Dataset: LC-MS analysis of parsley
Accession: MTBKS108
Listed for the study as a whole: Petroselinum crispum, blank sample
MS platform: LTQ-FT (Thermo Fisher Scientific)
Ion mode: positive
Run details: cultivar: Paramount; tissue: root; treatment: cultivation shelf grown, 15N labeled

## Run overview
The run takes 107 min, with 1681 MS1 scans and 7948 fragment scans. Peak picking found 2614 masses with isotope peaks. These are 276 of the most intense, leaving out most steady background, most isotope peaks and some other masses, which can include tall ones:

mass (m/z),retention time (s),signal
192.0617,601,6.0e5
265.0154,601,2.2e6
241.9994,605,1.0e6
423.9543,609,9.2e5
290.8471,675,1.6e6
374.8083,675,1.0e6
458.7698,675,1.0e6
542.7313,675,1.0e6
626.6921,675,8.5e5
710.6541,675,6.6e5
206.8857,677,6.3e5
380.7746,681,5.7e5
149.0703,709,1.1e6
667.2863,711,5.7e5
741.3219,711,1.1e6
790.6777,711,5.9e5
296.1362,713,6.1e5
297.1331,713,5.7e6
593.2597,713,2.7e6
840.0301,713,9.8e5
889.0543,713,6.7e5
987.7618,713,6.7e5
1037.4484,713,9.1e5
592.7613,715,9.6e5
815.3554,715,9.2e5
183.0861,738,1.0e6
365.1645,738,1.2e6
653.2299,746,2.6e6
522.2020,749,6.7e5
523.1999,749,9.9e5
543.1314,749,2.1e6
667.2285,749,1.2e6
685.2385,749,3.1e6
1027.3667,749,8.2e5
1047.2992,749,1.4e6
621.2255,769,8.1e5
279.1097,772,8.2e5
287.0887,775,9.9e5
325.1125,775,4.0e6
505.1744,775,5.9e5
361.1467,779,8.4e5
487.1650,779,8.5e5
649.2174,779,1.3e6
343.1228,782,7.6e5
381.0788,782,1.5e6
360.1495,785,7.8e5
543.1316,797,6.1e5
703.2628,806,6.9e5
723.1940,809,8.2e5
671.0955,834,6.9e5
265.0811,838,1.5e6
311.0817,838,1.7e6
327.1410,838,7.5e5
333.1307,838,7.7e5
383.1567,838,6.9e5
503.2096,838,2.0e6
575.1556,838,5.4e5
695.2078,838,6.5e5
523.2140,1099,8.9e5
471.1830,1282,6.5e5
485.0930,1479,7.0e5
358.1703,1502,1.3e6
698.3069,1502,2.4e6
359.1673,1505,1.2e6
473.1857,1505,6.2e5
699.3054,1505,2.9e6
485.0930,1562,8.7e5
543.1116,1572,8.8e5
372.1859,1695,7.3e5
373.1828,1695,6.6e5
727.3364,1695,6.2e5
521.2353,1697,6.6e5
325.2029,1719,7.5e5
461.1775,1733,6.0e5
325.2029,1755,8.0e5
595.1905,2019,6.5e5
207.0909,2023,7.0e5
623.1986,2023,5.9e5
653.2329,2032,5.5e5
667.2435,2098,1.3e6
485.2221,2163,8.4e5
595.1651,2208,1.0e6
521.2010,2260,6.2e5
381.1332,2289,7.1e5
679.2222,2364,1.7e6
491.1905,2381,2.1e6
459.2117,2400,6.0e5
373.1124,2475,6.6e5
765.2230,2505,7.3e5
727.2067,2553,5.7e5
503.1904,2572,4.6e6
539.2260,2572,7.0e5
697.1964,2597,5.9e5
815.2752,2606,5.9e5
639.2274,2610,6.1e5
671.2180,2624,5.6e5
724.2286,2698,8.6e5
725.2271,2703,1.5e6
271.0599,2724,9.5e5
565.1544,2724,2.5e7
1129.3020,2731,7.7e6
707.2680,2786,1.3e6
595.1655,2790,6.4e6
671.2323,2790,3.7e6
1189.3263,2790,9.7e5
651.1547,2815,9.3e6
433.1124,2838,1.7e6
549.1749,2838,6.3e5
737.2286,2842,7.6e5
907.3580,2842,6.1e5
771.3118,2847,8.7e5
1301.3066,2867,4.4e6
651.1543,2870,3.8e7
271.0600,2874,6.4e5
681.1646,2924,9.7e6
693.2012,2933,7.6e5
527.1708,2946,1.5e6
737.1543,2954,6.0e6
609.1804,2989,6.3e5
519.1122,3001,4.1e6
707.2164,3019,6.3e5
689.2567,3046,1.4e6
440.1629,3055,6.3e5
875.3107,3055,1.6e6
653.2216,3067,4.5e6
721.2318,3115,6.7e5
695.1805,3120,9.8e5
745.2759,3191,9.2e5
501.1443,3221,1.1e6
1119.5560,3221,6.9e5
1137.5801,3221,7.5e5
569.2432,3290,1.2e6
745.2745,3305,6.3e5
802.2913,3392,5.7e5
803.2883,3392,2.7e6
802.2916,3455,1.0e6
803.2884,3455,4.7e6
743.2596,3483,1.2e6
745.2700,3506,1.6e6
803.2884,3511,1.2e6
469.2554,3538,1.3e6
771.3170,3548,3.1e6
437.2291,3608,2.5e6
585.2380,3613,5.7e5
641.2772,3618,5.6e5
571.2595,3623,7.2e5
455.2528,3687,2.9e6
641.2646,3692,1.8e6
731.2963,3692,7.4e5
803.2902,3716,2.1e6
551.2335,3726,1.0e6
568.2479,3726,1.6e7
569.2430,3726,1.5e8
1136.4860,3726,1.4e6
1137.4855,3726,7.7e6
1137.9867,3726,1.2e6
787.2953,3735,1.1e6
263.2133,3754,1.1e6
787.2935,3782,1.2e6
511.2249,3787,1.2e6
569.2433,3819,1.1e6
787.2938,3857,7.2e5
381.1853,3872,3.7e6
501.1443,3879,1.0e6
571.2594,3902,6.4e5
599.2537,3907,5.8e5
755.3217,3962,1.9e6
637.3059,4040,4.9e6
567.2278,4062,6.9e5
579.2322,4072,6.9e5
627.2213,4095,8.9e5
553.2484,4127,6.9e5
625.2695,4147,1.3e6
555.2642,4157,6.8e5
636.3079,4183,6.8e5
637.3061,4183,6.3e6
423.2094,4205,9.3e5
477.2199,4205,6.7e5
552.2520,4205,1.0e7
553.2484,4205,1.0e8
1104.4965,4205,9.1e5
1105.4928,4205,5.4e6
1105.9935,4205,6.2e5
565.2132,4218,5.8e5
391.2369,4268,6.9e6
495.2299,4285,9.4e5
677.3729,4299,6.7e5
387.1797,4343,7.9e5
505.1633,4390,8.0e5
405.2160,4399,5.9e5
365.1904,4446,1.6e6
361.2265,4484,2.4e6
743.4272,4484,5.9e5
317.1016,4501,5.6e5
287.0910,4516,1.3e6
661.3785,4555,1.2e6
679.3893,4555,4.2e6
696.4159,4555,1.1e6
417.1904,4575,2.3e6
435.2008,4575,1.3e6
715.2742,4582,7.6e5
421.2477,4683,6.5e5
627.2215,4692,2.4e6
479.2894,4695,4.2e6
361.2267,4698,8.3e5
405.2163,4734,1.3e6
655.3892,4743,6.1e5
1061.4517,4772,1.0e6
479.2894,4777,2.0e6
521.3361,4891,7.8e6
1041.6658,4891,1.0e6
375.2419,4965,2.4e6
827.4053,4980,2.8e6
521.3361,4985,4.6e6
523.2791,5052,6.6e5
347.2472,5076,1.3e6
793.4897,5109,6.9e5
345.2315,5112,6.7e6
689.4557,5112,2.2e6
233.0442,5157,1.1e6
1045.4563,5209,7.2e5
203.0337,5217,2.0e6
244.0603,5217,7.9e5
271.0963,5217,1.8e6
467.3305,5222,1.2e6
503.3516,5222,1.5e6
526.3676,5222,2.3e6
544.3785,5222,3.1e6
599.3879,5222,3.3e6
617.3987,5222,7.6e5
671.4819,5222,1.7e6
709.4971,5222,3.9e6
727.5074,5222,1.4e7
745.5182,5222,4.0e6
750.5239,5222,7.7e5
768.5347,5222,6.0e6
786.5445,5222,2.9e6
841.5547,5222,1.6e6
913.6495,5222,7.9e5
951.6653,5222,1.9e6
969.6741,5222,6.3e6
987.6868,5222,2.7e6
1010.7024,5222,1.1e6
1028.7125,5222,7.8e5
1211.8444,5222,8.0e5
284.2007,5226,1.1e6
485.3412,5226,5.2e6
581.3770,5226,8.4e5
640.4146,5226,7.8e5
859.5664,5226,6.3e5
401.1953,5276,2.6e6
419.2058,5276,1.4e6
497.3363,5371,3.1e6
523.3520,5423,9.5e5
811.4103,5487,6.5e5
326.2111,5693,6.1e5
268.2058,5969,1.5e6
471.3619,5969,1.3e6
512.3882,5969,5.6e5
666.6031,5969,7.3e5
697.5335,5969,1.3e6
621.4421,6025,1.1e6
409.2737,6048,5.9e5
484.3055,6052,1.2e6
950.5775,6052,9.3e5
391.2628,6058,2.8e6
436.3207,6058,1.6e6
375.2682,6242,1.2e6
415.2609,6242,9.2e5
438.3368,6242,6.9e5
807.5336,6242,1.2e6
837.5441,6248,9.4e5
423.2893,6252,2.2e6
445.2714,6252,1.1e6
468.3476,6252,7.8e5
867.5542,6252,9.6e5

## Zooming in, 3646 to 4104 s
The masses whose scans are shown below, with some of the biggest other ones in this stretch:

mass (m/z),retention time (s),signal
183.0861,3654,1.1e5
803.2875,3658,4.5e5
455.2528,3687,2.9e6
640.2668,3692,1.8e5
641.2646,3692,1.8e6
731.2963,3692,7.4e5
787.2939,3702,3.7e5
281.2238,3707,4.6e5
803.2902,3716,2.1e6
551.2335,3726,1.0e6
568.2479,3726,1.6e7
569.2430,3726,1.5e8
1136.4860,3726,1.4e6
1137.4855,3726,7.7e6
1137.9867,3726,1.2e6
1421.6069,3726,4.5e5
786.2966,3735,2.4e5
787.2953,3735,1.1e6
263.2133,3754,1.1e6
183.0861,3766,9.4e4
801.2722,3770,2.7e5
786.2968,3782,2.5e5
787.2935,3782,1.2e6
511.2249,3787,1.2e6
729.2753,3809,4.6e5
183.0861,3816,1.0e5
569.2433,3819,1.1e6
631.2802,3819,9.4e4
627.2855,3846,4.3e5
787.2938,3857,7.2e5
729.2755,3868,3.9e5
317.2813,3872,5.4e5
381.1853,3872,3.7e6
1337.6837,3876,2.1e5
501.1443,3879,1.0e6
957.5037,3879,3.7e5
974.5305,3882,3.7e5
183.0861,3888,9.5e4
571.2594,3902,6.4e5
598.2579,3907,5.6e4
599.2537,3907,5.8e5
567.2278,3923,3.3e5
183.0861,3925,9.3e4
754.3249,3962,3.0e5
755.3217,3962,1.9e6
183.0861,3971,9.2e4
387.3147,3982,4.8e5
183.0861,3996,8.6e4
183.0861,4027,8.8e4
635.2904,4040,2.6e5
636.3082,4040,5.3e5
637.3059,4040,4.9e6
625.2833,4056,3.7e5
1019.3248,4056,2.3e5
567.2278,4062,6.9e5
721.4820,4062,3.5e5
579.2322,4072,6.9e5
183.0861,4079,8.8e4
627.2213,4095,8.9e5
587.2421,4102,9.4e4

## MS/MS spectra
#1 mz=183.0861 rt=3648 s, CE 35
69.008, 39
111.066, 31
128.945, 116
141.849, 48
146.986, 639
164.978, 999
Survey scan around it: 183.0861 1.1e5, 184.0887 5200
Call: Tentative composition C6H15O6+. Some main peaks are unassigned, so the spectrum may be mixed.

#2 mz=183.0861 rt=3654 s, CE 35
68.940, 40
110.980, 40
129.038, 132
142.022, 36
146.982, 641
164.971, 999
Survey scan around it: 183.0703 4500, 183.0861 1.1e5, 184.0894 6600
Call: Tentative composition C6H15O6+. Some main peaks are unassigned, so the spectrum may be mixed.

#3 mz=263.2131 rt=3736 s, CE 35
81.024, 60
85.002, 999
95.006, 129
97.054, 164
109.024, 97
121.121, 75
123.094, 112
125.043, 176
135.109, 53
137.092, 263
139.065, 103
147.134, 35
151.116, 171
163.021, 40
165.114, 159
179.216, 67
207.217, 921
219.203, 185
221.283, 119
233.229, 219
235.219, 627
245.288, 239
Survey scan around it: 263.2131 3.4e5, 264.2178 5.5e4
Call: Mass differences fit CO to 235.219.

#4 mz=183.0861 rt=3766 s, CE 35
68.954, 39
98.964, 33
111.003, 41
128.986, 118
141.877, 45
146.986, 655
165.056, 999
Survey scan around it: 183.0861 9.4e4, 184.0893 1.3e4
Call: Tentative composition C6H15O6+. Some main peaks are unassigned, so the spectrum may be mixed.

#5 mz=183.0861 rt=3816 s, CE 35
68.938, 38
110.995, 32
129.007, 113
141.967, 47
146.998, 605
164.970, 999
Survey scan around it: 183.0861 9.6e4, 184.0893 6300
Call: Tentative composition C6H15O6+. Some main peaks are unassigned, so the spectrum may be mixed.

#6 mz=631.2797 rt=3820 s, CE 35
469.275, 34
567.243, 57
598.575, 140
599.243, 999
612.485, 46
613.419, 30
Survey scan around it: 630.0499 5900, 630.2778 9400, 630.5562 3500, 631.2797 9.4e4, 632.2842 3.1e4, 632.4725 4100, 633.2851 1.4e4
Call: Candidate ion formulas, none certain: C39H39N2O6+, score 0.20.

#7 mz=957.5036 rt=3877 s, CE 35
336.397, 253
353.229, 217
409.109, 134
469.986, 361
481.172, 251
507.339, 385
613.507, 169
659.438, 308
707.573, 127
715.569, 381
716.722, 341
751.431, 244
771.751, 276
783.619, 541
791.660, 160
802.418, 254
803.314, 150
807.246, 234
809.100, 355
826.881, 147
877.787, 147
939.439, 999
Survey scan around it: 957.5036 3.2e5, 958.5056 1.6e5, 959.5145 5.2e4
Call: Tentative composition C48H77O19+. Some main peaks are unassigned, so the spectrum may be mixed.

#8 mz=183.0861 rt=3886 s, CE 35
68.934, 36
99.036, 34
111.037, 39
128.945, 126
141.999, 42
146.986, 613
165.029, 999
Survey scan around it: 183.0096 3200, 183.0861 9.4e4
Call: Tentative composition C6H15O6+. Some main peaks are unassigned, so the spectrum may be mixed.

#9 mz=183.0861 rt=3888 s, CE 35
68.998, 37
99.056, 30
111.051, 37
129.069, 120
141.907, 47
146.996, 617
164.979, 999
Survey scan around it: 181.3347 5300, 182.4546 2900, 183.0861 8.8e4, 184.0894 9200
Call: Tentative composition C6H15O6+. Some main peaks are unassigned, so the spectrum may be mixed.

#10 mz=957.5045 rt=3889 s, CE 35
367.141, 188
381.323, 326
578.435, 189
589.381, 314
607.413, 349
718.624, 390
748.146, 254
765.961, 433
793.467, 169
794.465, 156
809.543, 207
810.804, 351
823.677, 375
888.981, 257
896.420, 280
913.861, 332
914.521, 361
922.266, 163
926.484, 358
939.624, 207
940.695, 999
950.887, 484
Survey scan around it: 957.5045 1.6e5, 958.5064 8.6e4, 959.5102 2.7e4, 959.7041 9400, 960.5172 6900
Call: Tentative composition C48H77O19+. Some main peaks are unassigned, so the spectrum may be mixed.

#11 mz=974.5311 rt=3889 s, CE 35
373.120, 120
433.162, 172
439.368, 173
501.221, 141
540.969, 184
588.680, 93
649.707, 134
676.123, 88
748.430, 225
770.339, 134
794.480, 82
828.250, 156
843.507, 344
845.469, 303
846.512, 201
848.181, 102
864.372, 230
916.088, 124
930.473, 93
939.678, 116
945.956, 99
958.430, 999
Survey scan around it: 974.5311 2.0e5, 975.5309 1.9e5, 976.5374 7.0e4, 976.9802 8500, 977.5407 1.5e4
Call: Tentative composition C48H80NO19+. Some main peaks are unassigned, so the spectrum may be mixed.

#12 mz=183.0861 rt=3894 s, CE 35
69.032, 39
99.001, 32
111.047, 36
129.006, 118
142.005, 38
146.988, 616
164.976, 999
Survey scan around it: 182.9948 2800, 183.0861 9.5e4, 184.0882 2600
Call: Tentative composition C6H15O6+. This scan alone may not settle the call. Some main peaks are unassigned, so the spectrum may be mixed.

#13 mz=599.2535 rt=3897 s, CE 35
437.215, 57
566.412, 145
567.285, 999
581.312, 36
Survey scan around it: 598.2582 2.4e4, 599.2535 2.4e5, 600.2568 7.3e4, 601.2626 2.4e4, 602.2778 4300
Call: Candidate ion formulas, none certain: C33H38F3N2O3S+, score 0.41.

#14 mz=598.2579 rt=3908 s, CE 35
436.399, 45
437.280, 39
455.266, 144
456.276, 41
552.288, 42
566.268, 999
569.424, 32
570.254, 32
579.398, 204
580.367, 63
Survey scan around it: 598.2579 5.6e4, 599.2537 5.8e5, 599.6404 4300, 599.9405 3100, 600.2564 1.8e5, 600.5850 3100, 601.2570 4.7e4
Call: Candidate ion formulas, none certain: C31H40N3O7S+, score 0.08.

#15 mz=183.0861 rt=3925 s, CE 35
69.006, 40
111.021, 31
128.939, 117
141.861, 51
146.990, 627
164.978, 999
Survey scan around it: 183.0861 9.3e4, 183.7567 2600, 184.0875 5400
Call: Tentative composition C6H15O6+. Some main peaks are unassigned, so the spectrum may be mixed.

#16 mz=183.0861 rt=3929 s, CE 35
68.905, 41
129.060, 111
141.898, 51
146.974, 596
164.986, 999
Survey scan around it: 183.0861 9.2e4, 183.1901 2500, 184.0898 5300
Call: Tentative composition C6H15O6+. This scan alone may not settle the call. Some main peaks are unassigned, so the spectrum may be mixed.

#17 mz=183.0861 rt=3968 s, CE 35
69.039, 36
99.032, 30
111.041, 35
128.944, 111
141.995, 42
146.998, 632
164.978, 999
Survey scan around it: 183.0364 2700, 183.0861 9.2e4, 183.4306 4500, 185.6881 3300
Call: Tentative composition C6H15O6+. Some main peaks are unassigned, so the spectrum may be mixed.

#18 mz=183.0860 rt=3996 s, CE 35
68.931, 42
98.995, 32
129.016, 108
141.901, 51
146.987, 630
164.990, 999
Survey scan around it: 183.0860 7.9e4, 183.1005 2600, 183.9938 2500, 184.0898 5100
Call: Tentative composition C6H15O6+. Some main peaks are unassigned, so the spectrum may be mixed.

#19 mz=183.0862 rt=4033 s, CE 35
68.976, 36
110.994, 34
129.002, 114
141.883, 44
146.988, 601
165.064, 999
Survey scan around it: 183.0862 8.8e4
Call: Tentative composition C6H15O6+. Some main peaks are unassigned, so the spectrum may be mixed.

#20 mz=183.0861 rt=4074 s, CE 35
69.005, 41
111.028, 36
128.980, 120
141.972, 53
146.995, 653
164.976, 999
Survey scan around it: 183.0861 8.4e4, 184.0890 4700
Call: Tentative composition C6H15O6+. Some main peaks are unassigned, so the spectrum may be mixed.

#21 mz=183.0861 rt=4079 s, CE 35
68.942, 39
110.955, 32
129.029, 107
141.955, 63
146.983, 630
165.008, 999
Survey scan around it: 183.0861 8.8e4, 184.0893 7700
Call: Likely inorganic or metal-containing ion. This scan alone may not settle the call.

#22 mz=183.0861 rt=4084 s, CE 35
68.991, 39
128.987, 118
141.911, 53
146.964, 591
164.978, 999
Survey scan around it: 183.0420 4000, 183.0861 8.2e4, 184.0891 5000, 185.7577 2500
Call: Likely inorganic or metal-containing ion.

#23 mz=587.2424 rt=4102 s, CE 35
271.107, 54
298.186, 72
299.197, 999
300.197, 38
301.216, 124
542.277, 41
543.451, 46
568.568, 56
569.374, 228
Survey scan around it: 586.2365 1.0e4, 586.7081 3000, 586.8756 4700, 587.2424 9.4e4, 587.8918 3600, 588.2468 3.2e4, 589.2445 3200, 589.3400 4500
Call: Candidate ion formulas, none certain: C30H39N2O8S+, score 0.22.

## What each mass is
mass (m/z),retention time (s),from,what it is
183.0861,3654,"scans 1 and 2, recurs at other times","tentatively C6H15O6+ (the spectrum may be mixed) (perhaps background, or a peak's tail)"
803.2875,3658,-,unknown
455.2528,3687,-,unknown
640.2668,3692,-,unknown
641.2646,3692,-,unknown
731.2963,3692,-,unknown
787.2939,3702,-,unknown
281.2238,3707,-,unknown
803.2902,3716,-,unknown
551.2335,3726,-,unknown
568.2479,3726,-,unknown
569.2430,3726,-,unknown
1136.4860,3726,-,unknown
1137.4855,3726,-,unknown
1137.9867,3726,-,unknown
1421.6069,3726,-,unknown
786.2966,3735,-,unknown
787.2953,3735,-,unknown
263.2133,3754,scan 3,unknown
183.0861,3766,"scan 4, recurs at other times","tentatively C6H15O6+ (the spectrum may be mixed) (perhaps background, or a peak's tail)"
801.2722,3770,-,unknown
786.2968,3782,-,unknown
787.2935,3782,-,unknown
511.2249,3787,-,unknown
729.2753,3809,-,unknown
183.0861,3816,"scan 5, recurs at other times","tentatively C6H15O6+ (the spectrum may be mixed) (perhaps background, or a peak's tail)"
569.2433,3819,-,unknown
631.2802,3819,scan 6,unknown
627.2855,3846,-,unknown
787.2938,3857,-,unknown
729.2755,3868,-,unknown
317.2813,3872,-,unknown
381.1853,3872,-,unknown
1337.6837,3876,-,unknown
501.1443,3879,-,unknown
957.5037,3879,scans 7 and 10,tentatively C48H77O19+ (the spectrum may be mixed)
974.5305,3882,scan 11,tentatively C48H80NO19+ (the spectrum may be mixed)
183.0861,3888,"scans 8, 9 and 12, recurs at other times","tentatively C6H15O6+ (the spectrum may be mixed) (perhaps background, or a peak's tail)"
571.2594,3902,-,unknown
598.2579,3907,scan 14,unknown
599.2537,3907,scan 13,unknown
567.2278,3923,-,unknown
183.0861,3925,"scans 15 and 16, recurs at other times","tentatively C6H15O6+ (the spectrum may be mixed) (perhaps background, or a peak's tail)"
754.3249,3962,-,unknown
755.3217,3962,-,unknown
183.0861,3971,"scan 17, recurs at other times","tentatively C6H15O6+ (the spectrum may be mixed) (perhaps background, or a peak's tail)"
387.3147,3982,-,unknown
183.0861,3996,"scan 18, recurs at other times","tentatively C6H15O6+ (the spectrum may be mixed) (perhaps background, or a peak's tail)"
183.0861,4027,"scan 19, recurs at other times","tentatively C6H15O6+ (the spectrum may be mixed) (perhaps background, or a peak's tail)"
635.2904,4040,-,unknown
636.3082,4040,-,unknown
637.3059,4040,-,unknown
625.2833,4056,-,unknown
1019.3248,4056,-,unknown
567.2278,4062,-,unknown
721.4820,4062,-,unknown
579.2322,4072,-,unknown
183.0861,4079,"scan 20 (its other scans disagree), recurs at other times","tentatively C6H15O6+ (the spectrum may be mixed) (perhaps background, or a peak's tail)"
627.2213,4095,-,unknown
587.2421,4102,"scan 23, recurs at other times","unknown (perhaps background, or a peak's tail)"